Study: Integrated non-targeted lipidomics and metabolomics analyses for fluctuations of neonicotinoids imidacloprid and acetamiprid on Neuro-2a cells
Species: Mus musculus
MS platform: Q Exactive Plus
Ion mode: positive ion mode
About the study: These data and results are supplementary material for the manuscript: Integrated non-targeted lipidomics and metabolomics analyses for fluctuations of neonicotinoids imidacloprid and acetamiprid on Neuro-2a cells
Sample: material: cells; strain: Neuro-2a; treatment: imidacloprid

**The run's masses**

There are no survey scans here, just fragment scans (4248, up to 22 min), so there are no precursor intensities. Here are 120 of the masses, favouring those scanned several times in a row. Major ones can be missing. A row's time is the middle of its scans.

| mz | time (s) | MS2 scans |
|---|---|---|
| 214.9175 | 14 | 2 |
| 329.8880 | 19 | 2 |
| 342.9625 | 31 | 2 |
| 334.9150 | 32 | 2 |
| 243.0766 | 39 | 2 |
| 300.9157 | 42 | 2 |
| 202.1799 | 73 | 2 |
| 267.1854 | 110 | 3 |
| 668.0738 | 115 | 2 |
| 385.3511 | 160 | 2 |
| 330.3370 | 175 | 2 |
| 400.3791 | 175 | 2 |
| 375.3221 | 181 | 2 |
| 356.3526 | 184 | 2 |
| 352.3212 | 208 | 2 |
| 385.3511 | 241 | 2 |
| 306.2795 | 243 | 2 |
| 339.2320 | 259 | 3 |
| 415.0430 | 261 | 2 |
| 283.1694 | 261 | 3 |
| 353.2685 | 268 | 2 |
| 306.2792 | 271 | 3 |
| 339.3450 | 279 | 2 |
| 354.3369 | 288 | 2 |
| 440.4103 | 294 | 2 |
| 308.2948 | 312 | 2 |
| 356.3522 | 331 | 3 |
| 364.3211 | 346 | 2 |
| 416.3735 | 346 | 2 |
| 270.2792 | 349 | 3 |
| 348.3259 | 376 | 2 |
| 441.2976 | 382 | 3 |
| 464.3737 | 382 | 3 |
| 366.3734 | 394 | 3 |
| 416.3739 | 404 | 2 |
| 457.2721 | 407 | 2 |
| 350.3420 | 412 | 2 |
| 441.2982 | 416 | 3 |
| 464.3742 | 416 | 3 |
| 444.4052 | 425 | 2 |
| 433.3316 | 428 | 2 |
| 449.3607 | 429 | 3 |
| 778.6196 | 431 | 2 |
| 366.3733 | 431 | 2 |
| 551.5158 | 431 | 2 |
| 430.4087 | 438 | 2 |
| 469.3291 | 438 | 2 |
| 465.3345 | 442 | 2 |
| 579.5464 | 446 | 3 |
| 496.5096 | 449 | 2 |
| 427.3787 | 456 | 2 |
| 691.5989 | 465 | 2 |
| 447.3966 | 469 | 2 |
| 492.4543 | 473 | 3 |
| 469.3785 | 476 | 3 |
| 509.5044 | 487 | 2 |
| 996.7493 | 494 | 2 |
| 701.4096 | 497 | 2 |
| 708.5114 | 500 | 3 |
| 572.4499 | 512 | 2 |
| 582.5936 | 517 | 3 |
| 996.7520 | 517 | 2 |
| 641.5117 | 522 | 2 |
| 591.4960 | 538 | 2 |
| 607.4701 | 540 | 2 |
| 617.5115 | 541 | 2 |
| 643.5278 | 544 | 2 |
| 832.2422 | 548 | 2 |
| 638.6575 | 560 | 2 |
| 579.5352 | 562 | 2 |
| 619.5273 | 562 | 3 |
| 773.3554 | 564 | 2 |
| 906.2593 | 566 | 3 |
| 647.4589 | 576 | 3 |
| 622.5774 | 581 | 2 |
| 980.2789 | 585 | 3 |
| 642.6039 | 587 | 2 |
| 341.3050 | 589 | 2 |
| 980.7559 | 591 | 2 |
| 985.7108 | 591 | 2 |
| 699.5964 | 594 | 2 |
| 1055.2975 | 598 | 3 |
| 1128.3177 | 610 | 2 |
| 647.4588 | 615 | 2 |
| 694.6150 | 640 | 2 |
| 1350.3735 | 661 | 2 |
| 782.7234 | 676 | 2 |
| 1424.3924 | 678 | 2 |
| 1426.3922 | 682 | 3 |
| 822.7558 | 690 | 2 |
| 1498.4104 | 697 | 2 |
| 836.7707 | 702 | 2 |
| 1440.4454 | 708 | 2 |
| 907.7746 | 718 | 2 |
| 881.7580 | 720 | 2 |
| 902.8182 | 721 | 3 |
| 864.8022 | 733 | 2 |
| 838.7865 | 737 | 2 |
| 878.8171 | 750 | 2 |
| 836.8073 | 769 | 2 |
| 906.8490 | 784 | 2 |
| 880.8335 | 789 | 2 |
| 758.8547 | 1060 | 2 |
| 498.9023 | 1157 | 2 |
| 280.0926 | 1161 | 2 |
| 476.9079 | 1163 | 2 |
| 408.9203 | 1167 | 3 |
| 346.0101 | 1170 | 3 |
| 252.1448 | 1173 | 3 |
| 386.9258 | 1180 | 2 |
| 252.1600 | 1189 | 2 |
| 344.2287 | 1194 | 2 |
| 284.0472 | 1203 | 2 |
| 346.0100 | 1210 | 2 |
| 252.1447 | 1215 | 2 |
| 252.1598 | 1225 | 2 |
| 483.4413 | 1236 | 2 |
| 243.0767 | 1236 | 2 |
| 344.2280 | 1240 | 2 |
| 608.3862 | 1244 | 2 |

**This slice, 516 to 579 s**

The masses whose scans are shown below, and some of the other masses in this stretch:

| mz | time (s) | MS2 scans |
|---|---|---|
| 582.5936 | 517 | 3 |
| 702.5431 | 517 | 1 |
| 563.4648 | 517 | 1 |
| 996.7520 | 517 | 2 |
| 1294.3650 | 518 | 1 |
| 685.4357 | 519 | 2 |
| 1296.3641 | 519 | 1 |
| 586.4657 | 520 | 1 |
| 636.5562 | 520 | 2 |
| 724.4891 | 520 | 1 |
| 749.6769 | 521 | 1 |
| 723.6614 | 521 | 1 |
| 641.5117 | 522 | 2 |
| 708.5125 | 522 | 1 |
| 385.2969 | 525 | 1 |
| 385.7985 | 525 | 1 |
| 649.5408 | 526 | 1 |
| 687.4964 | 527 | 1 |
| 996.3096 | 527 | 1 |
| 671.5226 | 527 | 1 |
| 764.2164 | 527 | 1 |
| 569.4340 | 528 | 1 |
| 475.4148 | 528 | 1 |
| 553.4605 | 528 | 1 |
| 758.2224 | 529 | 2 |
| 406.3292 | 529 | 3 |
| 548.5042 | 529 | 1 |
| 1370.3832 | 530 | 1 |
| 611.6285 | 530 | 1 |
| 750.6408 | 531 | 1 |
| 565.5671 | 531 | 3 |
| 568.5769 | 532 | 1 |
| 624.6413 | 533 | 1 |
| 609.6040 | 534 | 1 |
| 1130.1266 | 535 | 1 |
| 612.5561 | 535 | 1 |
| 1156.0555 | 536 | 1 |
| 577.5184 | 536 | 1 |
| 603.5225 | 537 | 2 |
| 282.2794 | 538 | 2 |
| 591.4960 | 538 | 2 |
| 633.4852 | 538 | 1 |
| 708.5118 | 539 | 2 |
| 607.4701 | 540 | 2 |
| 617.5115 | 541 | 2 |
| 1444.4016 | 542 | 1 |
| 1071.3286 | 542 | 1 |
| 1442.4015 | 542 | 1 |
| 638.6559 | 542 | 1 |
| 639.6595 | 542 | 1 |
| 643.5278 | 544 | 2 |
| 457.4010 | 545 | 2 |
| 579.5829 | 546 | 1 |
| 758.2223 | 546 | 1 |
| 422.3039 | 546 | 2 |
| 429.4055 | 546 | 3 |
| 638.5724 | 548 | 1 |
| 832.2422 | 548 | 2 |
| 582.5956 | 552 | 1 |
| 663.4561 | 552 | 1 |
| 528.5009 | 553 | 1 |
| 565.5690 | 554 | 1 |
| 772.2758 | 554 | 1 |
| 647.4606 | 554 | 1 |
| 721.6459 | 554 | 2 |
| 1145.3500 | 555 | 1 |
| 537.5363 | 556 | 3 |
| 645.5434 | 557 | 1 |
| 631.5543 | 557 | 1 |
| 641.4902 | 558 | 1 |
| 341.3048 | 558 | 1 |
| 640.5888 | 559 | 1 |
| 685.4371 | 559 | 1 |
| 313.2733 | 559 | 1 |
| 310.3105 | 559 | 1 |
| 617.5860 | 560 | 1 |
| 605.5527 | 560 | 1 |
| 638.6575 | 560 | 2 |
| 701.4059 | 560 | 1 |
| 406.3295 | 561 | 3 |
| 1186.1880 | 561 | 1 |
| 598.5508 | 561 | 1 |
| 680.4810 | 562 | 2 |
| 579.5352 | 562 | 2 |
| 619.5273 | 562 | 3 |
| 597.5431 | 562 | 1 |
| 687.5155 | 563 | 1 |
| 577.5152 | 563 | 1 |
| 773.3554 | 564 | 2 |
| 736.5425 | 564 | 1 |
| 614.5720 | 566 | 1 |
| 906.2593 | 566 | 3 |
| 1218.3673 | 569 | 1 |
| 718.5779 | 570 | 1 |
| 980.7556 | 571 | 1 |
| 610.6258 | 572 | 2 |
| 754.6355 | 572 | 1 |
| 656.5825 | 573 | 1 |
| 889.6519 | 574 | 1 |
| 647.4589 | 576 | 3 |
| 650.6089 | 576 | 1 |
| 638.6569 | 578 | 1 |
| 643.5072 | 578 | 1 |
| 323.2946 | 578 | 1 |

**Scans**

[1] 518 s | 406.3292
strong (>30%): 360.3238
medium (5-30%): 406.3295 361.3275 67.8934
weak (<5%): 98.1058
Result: Best ion formula, uncertain: C23H45NNaO3+. A better scan would help confirm this.
Annotated peaks:
  360.3238 C22H43NNaO+ loss of CH2O2
  406.3295 C23H45NNaO3+ precursor

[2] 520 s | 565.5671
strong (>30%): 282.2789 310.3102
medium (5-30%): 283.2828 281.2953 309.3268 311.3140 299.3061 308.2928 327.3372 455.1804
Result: [M+H]+ of C36H72N2O2; probably N-[2-(hexadecanoylamino)ethyl]octadecanamide, CCCCCCCCCCCCCCCCCC(=O)NCCNC(=O)CCCCCCCCCCCCCCC or a near isomer.
Annotated peaks:
  281.2953 C18H37N2+
  282.2789 C18H36NO+
  299.3061 C18H39N2O+
  309.3268 C20H41N2+
  310.3102 C20H40NO+
  327.3372 C20H43N2O+

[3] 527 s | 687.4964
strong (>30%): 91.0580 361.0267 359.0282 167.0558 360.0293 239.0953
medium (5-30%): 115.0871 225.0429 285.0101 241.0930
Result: Best ion formula, uncertain: C40H72KO6+. This ion alone may not settle the call.

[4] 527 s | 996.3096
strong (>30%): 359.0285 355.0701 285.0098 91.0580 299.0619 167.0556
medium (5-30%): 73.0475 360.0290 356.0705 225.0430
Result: Likely siloxane background ion.

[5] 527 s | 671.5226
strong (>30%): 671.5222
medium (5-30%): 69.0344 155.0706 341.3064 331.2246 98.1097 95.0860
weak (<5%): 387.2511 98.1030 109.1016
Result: Best ion formula, uncertain: C40H72NaO6+. A better scan would help confirm this.
Annotated peaks:
  69.0344 C4H5O+
  95.0860 C7H11+
  109.1016 C8H13+
  155.0706 C8H11O3+
  331.2246 C19H32NaO3+
  341.3064 C21H41O3+
  387.2511 C22H36NaO4+
  671.5222 C40H72NaO6+ precursor

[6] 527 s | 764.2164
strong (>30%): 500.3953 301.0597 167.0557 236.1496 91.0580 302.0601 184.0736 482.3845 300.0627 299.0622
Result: No annotation.

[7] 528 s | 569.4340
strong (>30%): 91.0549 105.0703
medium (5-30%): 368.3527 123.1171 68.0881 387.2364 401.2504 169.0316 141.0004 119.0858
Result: [M+K]+ of C35H62O3; probably Irganox 1076, CCCCCCCCCCCCCCCCCCOC(=O)CCc1cc(C(C)(C)C)c(O)c(C(C)(C)C)c1 or a near isomer. Likely class: Fatty Acyls. This ion alone may not settle the call.
Annotated peaks:
  91.0549 C7H7+
  105.0703 C8H9+
  119.0858 C9H11+

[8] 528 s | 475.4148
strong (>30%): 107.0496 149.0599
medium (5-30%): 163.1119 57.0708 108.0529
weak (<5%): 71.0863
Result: [M+H]+ of C31H54O3; probably octadecyl 3-(3-tert-butyl-4-hydroxyphenyl)propanoate, CCCCCCCCCCCCCCCCCCOC(=O)CCc1ccc(O)c(C(C)(C)C)c1 or a near isomer. Likely class: Fatty Acyls.
Annotated peaks:
  57.0708 C4H9+
  71.0863 C5H11+
  107.0496 C7H7O+
  149.0599 C9H9O2+
  163.1119 C11H15O+

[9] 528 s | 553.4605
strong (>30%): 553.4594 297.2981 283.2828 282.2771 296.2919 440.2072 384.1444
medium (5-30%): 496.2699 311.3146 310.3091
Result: Comes out with scan 7, and together they fit one molecule, C35H62O3, as [M+K]+ there and [M+Na]+ here. So this ion is probably C35H62NaO3+.

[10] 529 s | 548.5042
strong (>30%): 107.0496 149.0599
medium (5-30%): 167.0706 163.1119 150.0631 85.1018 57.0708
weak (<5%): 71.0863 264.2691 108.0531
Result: Appears at about the same time as scan 7, and together they fit one molecule, C35H62O3, as [M+K]+ there and [M+NH4]+ here. [M+NH4]+ of C35H62O3; probably Irganox 1076, CCCCCCCCCCCCCCCCCCOC(=O)CCc1cc(C(C)(C)C)c(O)c(C(C)(C)C)c1 or a near isomer. Likely class: Fatty Acyls.
Annotated peaks:
  57.0708 C4H9+
  71.0863 C5H11+
  85.1018 C6H13+
  107.0496 C7H7O+
  149.0599 C9H9O2+
  163.1119 C11H15O+
  167.0706 C9H11O3+
  264.2691 C18H34N+

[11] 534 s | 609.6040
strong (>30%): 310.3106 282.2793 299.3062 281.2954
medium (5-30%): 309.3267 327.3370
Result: Formula candidates: C37H77N4O2+ 0.30.

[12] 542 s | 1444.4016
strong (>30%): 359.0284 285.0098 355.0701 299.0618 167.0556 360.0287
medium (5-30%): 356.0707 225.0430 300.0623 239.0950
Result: Likely siloxane background ion.

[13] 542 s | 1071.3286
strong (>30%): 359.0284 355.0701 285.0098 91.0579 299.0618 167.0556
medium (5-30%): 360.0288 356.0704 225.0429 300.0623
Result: Likely siloxane background ion.

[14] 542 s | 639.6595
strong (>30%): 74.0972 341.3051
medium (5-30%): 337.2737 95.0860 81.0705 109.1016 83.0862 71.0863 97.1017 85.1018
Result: Small ions: 109.1016 C8H13+, 97.1017 C7H13+, 95.0860 C7H11+, 85.1018 C6H13+, 83.0862 C6H11+, 81.0705 C6H9+, 74.0972 C4H12N+, 71.0863 C5H11+.

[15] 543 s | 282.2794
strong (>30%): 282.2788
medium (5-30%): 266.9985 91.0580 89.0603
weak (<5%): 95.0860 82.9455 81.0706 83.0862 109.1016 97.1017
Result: The ion is C18H36NO+. May be an in-source fragment.
Annotated peaks:
  81.0706 C6H9+
  83.0862 C6H11+ loss of C12H25NO
  95.0860 C7H11+ loss of C11H25NO
  97.1017 C7H13+ loss of C11H23NO
  109.1016 C8H13+ loss of C10H23NO
  282.2788 C18H36NO+ precursor

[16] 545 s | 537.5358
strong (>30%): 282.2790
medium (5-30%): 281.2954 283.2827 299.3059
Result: [M+H]+ of C34H68N2O2; a weak lead is N-[2-(hexadecanoylamino)ethyl]hexadecanamide, CCCCCCCCCCCCCCCC(=O)NCCNC(=O)CCCCCCCCCCCCCCC or something close to it.
Annotated peaks:
  281.2954 C18H37N2+
  282.2790 C18H36NO+
  299.3059 C18H39N2O+

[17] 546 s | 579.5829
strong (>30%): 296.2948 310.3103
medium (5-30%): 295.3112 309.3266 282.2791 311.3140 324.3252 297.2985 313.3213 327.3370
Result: Formula candidates: C37H75N2O2+ 0.46.

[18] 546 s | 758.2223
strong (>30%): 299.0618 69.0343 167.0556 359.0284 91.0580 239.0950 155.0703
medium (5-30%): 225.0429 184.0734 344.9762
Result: Likely siloxane background ion.

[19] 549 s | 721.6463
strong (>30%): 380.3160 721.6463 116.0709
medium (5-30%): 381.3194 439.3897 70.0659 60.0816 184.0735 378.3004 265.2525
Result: Formula candidates: C44H85N2O5+ 0.70. Under C44H85N2O5+: fragment formulas: 439.3897 C26H51N2O3+, 380.3160 C23H42NO3+, 378.3004 C23H40NO3+, 265.2525 C18H33O+, 116.0709 C5H10NO2+, 70.0659 C4H8N+, 60.0816 C3H10N+.

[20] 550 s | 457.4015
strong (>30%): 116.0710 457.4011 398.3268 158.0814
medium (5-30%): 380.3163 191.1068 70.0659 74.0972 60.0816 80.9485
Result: Small ions: 116.0710 C5H10NO2+, 74.0972 C4H12N+, 70.0659 C4H8N+, 60.0816 C3H10N+. Often a marker: 70.0659 (proline immonium); isomers are possible. Formula candidates: C26H53N2O4+ 0.27.

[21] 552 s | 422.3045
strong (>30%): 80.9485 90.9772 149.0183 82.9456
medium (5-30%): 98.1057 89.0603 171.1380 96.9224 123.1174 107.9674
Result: Small ions: 89.0603 C4H9O2+. Often a marker: 89.0603 (polyethylene glycol unit); isomers are possible.

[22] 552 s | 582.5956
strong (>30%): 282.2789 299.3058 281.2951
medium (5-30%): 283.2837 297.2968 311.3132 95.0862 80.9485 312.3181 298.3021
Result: Small ions: 95.0862 C7H11+.

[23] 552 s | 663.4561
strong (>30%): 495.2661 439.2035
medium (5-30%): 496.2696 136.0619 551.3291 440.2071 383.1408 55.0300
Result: [M+H]+ of C42H63O4P, probably Tris(2,4-di-tert-butylphenyl)phosphate, CC(C)(C)c1ccc(OP(=O)(Oc2ccc(C(C)(C)C)cc2C(C)(C)C)Oc2ccc(C(C)(C)C)cc2C(C)(C)C)c(C(C)(C)C)c1. Likely class: Organic phosphoric acids and derivatives.
Candidates for C42H63O4P [M+H]+, with the chance of each:
  Tris(2,4-di-tert-butylphenyl)phosphate, CC(C)(C)c1ccc(OP(=O)(Oc2ccc(C(C)(C)C)cc2C(C)(C)C)Oc2ccc(C(C)(C)C)cc2C(C)(C)C)c(C(C)(C)C)c1: 81%
  other: 19%
Annotated peaks:
  383.1408 C22H24O4P+
  439.2035 C26H32O4P+
  495.2661 C30H40O4P+ loss of C12H24
  551.3291 C34H48O4P+ loss of C8H16

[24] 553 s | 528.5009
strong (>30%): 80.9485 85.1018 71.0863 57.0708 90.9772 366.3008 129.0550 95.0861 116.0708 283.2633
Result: Best ion formula, uncertain: C32H66NO4+. The call may need more than this one scan.
Annotated peaks:
  57.0708 C4H9+
  71.0863 C5H11+
  85.1018 C6H13+
  95.0861 C7H11+
  129.0550 C6H9O3+
  283.2633 C18H35O2+

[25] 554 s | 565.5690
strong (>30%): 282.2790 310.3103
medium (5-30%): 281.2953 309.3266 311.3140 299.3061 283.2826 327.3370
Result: [M+H]+ of C36H72N2O2; probably N-[2-(hexadecanoylamino)ethyl]octadecanamide, CCCCCCCCCCCCCCCCCC(=O)NCCNC(=O)CCCCCCCCCCCCCCC or a near isomer. Likely class: Fatty Acyls.
Annotated peaks:
  281.2953 C18H37N2+
  282.2790 C18H36NO+
  299.3061 C18H39N2O+
  309.3266 C20H41N2+
  310.3103 C20H40NO+
  327.3370 C20H43N2O+

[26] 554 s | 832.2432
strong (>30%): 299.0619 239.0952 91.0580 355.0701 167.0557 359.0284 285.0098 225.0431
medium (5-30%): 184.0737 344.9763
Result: Likely siloxane background ion.

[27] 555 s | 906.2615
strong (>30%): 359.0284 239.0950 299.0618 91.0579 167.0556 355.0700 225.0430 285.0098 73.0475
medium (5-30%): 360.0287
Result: Likely siloxane background ion.

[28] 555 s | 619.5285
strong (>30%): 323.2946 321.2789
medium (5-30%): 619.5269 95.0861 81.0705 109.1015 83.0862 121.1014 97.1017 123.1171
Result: C37H72NaO5+; most likely C37H72O5 as [M+Na]+. No structure assigned. Likely class: Glycerolipids. A better scan would help confirm this.
Annotated peaks:
  81.0705 C6H9+
  83.0862 C6H11+
  95.0861 C7H11+
  97.1017 C7H13+
  109.1015 C8H13+
  121.1014 C9H13+
  619.5269 C37H72NaO5+ precursor

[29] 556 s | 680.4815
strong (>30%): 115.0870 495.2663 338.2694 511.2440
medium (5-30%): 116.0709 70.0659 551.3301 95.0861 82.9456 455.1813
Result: Best ion formula, uncertain: C42H67NO4P+. This ion alone may not settle the call.

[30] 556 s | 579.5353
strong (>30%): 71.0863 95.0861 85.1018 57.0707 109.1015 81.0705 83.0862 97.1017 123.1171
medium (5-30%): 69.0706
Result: C37H71O4+; most likely C37H72O5 as [M+H-H2O]+. No structure assigned. Likely class: Glycerolipids.
Annotated peaks:
  57.0707 C4H9+
  69.0706 C5H9+
  71.0863 C5H11+
  81.0705 C6H9+
  83.0862 C6H11+
  85.1018 C6H13+
  95.0861 C7H11+
  97.1017 C7H13+
  109.1015 C8H13+

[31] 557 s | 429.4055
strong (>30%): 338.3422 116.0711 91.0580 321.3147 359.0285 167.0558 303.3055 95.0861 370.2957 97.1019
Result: Neutral losses: C3H9NO2 to 338.3422. Small ions: 116.0711 C5H10NO2+, 97.1019 C7H13+, 95.0861 C7H11+.

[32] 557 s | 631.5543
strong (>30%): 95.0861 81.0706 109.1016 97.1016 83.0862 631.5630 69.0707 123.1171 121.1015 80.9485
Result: Small ions: 121.1015 C9H13+, 109.1016 C8H13+, 97.1016 C7H13+, 95.0861 C7H11+, 83.0862 C6H11+, 81.0706 C6H9+, 69.0707 C5H9+. Formula candidates: C43H71N2O+ 0.09.

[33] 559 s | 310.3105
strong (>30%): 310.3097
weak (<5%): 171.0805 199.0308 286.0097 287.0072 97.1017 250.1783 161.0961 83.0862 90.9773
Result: Small ions: 97.1017 C7H13+, 83.0862 C6H11+.

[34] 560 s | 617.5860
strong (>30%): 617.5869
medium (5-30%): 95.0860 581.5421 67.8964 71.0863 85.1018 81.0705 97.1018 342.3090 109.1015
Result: Best ion formula, uncertain: C41H77O3+.
Annotated peaks:
  71.0863 C5H11+
  81.0705 C6H9+
  85.1018 C6H13+
  95.0860 C7H11+
  97.1018 C7H13+
  109.1015 C8H13+
  617.5869 C41H77O3+ precursor

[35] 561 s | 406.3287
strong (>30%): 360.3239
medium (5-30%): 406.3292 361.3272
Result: C23H45NNaO3+; most likely C23H45NO3 as [M+Na]+. No structure assigned. This ion alone may not settle the call.
Annotated peaks:
  360.3239 C22H43NNaO+ loss of CH2O2
  406.3292 C23H45NNaO3+ precursor

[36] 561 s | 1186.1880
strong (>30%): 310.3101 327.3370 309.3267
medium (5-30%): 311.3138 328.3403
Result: [2M+H]+ of C38H76N2O2; a weak lead is CCCCCCCCCCCCCCCCCC(=O)NCCNC(=O)CCCCCCCCCCCCCCCCC or something close to it. Likely class: Fatty Acyls. This ion alone may not settle the call.
Annotated peaks:
  309.3267 C20H41N2+
  327.3370 C20H43N2O+

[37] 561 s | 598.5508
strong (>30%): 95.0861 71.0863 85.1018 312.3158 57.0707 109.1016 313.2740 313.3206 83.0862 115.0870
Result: Small ions: 115.0870 C5H11N2O+, 109.1016 C8H13+, 95.0861 C7H11+, 85.1018 C6H13+, 83.0862 C6H11+, 71.0863 C5H11+, 57.0707 C4H9+.

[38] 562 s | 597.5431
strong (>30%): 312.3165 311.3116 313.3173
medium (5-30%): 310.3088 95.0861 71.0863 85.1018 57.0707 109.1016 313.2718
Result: Elutes with scan 28, and together they fit one molecule, C37H72O5, as [M+Na]+ there and [M+H]+ here. So this ion is probably C37H73O5+.

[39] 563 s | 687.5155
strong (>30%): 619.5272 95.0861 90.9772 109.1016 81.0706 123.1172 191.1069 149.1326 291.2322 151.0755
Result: Small ions: 149.1326 C11H17+, 109.1016 C8H13+, 95.0861 C7H11+, 81.0706 C6H9+.

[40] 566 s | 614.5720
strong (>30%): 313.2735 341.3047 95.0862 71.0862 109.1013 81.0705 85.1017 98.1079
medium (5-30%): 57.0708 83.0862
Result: Appears at about the same time as scan 28, and together they fit one molecule, C37H72O5, as [M+Na]+ there and [M+NH4]+ here. diacylglycerol; DG 16:0_18:0; C37H72O5; [M+NH4]+. The spectrum gives chain length, not branching or attachment site.
Annotated peaks:
  57.0708 C4H9+
  71.0862 C5H11+
  81.0705 C6H9+
  83.0862 C6H11+
  85.1017 C6H13+
  95.0862 C7H11+
  109.1013 C8H13+
  313.2735 C19H37O3+
  341.3047 C21H41O3+

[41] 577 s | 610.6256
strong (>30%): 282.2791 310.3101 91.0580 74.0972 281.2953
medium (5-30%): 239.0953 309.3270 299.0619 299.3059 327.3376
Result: Best ion formula, uncertain: C38H80N3O2+. This ion alone may not settle the call.
Annotated peaks:
  74.0972 C4H12N+
  281.2953 C18H37N2+
  282.2791 C18H36NO+
  299.3059 C18H39N2O+
  309.3270 C20H41N2+
  310.3101 C20H40NO+
  327.3376 C20H43N2O+

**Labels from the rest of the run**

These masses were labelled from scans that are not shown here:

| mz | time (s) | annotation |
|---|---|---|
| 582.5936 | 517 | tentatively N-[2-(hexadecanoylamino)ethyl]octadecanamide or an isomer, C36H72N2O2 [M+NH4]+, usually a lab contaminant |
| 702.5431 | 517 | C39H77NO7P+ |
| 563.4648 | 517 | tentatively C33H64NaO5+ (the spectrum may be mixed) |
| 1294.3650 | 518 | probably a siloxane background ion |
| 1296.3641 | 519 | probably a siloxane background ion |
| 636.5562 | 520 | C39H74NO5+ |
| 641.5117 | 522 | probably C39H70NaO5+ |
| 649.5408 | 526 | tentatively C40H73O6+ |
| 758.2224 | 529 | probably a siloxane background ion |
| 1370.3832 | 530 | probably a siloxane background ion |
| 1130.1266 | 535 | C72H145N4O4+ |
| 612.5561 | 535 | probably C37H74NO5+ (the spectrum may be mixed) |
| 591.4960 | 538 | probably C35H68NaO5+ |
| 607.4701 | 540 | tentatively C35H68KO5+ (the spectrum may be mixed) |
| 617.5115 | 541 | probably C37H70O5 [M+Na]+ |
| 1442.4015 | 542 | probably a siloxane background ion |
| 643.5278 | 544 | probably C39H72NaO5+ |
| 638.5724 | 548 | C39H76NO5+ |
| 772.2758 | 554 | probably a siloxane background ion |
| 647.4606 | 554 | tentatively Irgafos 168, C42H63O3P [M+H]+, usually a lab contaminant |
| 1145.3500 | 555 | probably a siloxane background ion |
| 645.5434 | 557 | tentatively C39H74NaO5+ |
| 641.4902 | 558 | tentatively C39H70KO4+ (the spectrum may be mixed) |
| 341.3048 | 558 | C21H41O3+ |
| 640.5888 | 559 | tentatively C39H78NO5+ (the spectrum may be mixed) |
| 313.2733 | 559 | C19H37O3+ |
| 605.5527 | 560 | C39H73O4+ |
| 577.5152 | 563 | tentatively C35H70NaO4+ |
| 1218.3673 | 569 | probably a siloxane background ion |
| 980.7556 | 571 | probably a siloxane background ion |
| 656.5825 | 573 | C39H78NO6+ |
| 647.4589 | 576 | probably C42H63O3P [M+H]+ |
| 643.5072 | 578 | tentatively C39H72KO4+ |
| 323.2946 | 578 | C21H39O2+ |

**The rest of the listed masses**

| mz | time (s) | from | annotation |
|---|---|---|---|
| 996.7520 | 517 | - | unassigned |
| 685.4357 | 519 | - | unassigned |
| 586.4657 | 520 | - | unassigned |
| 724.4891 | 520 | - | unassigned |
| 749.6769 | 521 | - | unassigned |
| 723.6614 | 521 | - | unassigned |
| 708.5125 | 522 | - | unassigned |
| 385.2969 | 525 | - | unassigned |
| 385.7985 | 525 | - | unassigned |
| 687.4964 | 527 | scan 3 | tentatively C40H72KO6+ |
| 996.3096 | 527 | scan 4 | probably a siloxane background ion |
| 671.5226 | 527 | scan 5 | tentatively C40H72NaO6+ |
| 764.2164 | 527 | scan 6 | unassigned |
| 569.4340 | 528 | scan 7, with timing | probably [M+K]+ of the molecule that gives 548.5042 (likely Irganox 1076 or an isomer), usually a lab contaminant |
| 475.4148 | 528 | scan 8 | likely octadecyl 3-(3-tert-butyl-4-hydroxyphenyl)propanoate or an isomer, C31H54O3 [M+H]+, usually a lab contaminant |
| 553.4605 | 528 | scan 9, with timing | probably [M+Na]+ of the molecule that gives 548.5042 (likely Irganox 1076 or an isomer), usually a lab contaminant |
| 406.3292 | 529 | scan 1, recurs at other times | tentatively C23H45NNaO3+ (perhaps background, or a peak's tail) |
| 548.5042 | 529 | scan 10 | likely Irganox 1076 or an isomer, C35H62O3 [M+NH4]+, usually a lab contaminant |
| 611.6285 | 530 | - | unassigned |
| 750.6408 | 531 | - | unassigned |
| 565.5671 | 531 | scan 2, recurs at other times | likely N-[2-(hexadecanoylamino)ethyl]octadecanamide or an isomer, C36H72N2O2 [M+H]+, usually a lab contaminant (perhaps background, or a peak's tail) |
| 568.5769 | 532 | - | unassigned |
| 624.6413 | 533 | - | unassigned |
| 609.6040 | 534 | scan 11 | unassigned |
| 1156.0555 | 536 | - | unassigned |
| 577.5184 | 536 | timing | probably [M+H-H2O]+ of the molecule that gives 617.5115 (C37H70O5) |
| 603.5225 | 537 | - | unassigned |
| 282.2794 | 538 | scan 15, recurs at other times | C18H36NO+ (perhaps background, or a peak's tail) |
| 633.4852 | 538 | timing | probably [M+K]+ of the molecule that gives 617.5115 (C37H70O5) |
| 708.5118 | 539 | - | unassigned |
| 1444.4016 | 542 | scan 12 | probably a siloxane background ion |
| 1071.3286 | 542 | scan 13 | probably a siloxane background ion |
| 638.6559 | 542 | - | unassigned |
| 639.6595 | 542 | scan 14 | unassigned |
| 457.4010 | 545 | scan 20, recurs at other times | unassigned (perhaps background, or a peak's tail) |
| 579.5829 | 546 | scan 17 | unassigned |
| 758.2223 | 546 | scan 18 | probably a siloxane background ion |
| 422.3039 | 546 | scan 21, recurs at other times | unassigned (perhaps background, or a peak's tail) |
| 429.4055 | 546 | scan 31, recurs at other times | unassigned (perhaps background, or a peak's tail) |
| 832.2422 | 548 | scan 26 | probably a siloxane background ion |
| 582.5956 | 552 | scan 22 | unassigned |
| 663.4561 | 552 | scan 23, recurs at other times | likely Tris(2,4-di-tert-butylphenyl)phosphate, C42H63O4P [M+H]+, usually a lab contaminant (perhaps background, or a peak's tail) |
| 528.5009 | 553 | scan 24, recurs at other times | tentatively C32H66NO4+ (perhaps background, or a peak's tail) |
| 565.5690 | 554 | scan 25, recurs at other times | likely N-[2-(hexadecanoylamino)ethyl]octadecanamide or an isomer, C36H72N2O2 [M+H]+, usually a lab contaminant (perhaps background, or a peak's tail) |
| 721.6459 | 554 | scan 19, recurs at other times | unassigned (perhaps background, or a peak's tail) |
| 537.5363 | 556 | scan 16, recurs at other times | tentatively N-[2-(hexadecanoylamino)ethyl]hexadecanamide or an isomer, C34H68N2O2 [M+H]+, usually a lab contaminant (perhaps background, or a peak's tail) |
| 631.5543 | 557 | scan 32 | unassigned |
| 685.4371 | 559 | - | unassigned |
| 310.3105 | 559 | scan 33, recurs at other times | unassigned (perhaps background, or a peak's tail) |
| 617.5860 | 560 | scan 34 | tentatively C41H77O3+ |
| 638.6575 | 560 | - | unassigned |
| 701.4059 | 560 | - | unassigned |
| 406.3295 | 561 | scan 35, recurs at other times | probably C23H45NO3 [M+Na]+ (perhaps background, or a peak's tail) |
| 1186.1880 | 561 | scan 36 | tentatively CCCCCCCCCCCCCCCCCC(=O)NCCNC(=O)CCCCCCCCCCCCCCCCC or an isomer, C38H76N2O2 [2M+H]+, usually a lab contaminant |
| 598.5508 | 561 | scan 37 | unassigned |
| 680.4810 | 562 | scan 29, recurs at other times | tentatively C42H67NO4P+ (perhaps background, or a peak's tail) |
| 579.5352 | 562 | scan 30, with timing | probably [M+H-H2O]+ of the molecule that gives 614.5720 (DG 16:0_18:0) |
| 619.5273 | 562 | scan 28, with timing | probably [M+Na]+ of the molecule that gives 614.5720 (DG 16:0_18:0) |
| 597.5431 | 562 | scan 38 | probably C37H73O5+ (the spectrum may be mixed) |
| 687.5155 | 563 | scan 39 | unassigned |
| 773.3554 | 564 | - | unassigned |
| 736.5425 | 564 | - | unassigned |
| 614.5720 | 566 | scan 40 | DG 16:0_18:0, C37H72O5 [M+NH4]+ |
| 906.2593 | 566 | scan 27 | probably a siloxane background ion |
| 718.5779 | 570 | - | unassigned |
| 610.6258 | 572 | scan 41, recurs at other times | tentatively C38H80N3O2+ (perhaps background, or a peak's tail) |
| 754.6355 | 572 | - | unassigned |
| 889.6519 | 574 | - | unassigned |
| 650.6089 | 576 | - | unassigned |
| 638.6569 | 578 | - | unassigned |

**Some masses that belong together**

- At 529 s, 3 masses probably come from one molecule, likely Irganox 1076 or an isomer (C35H62O3), usually a lab contaminant: 548.5042 [M+NH4]+, 553.4605 [M+Na]+ and 569.4340 [M+K]+.
- At 541 s, 3 masses probably come from one molecule, C37H70O5: 617.5115 [M+Na]+, 633.4852 [M+K]+ and 577.5184 [M+H-H2O]+.
- At 566 s, 3 masses probably come from one molecule, DG 16:0_18:0 (C37H72O5): 614.5720 [M+NH4]+, 619.5273 [M+Na]+ and 579.5352 [M+H-H2O]+.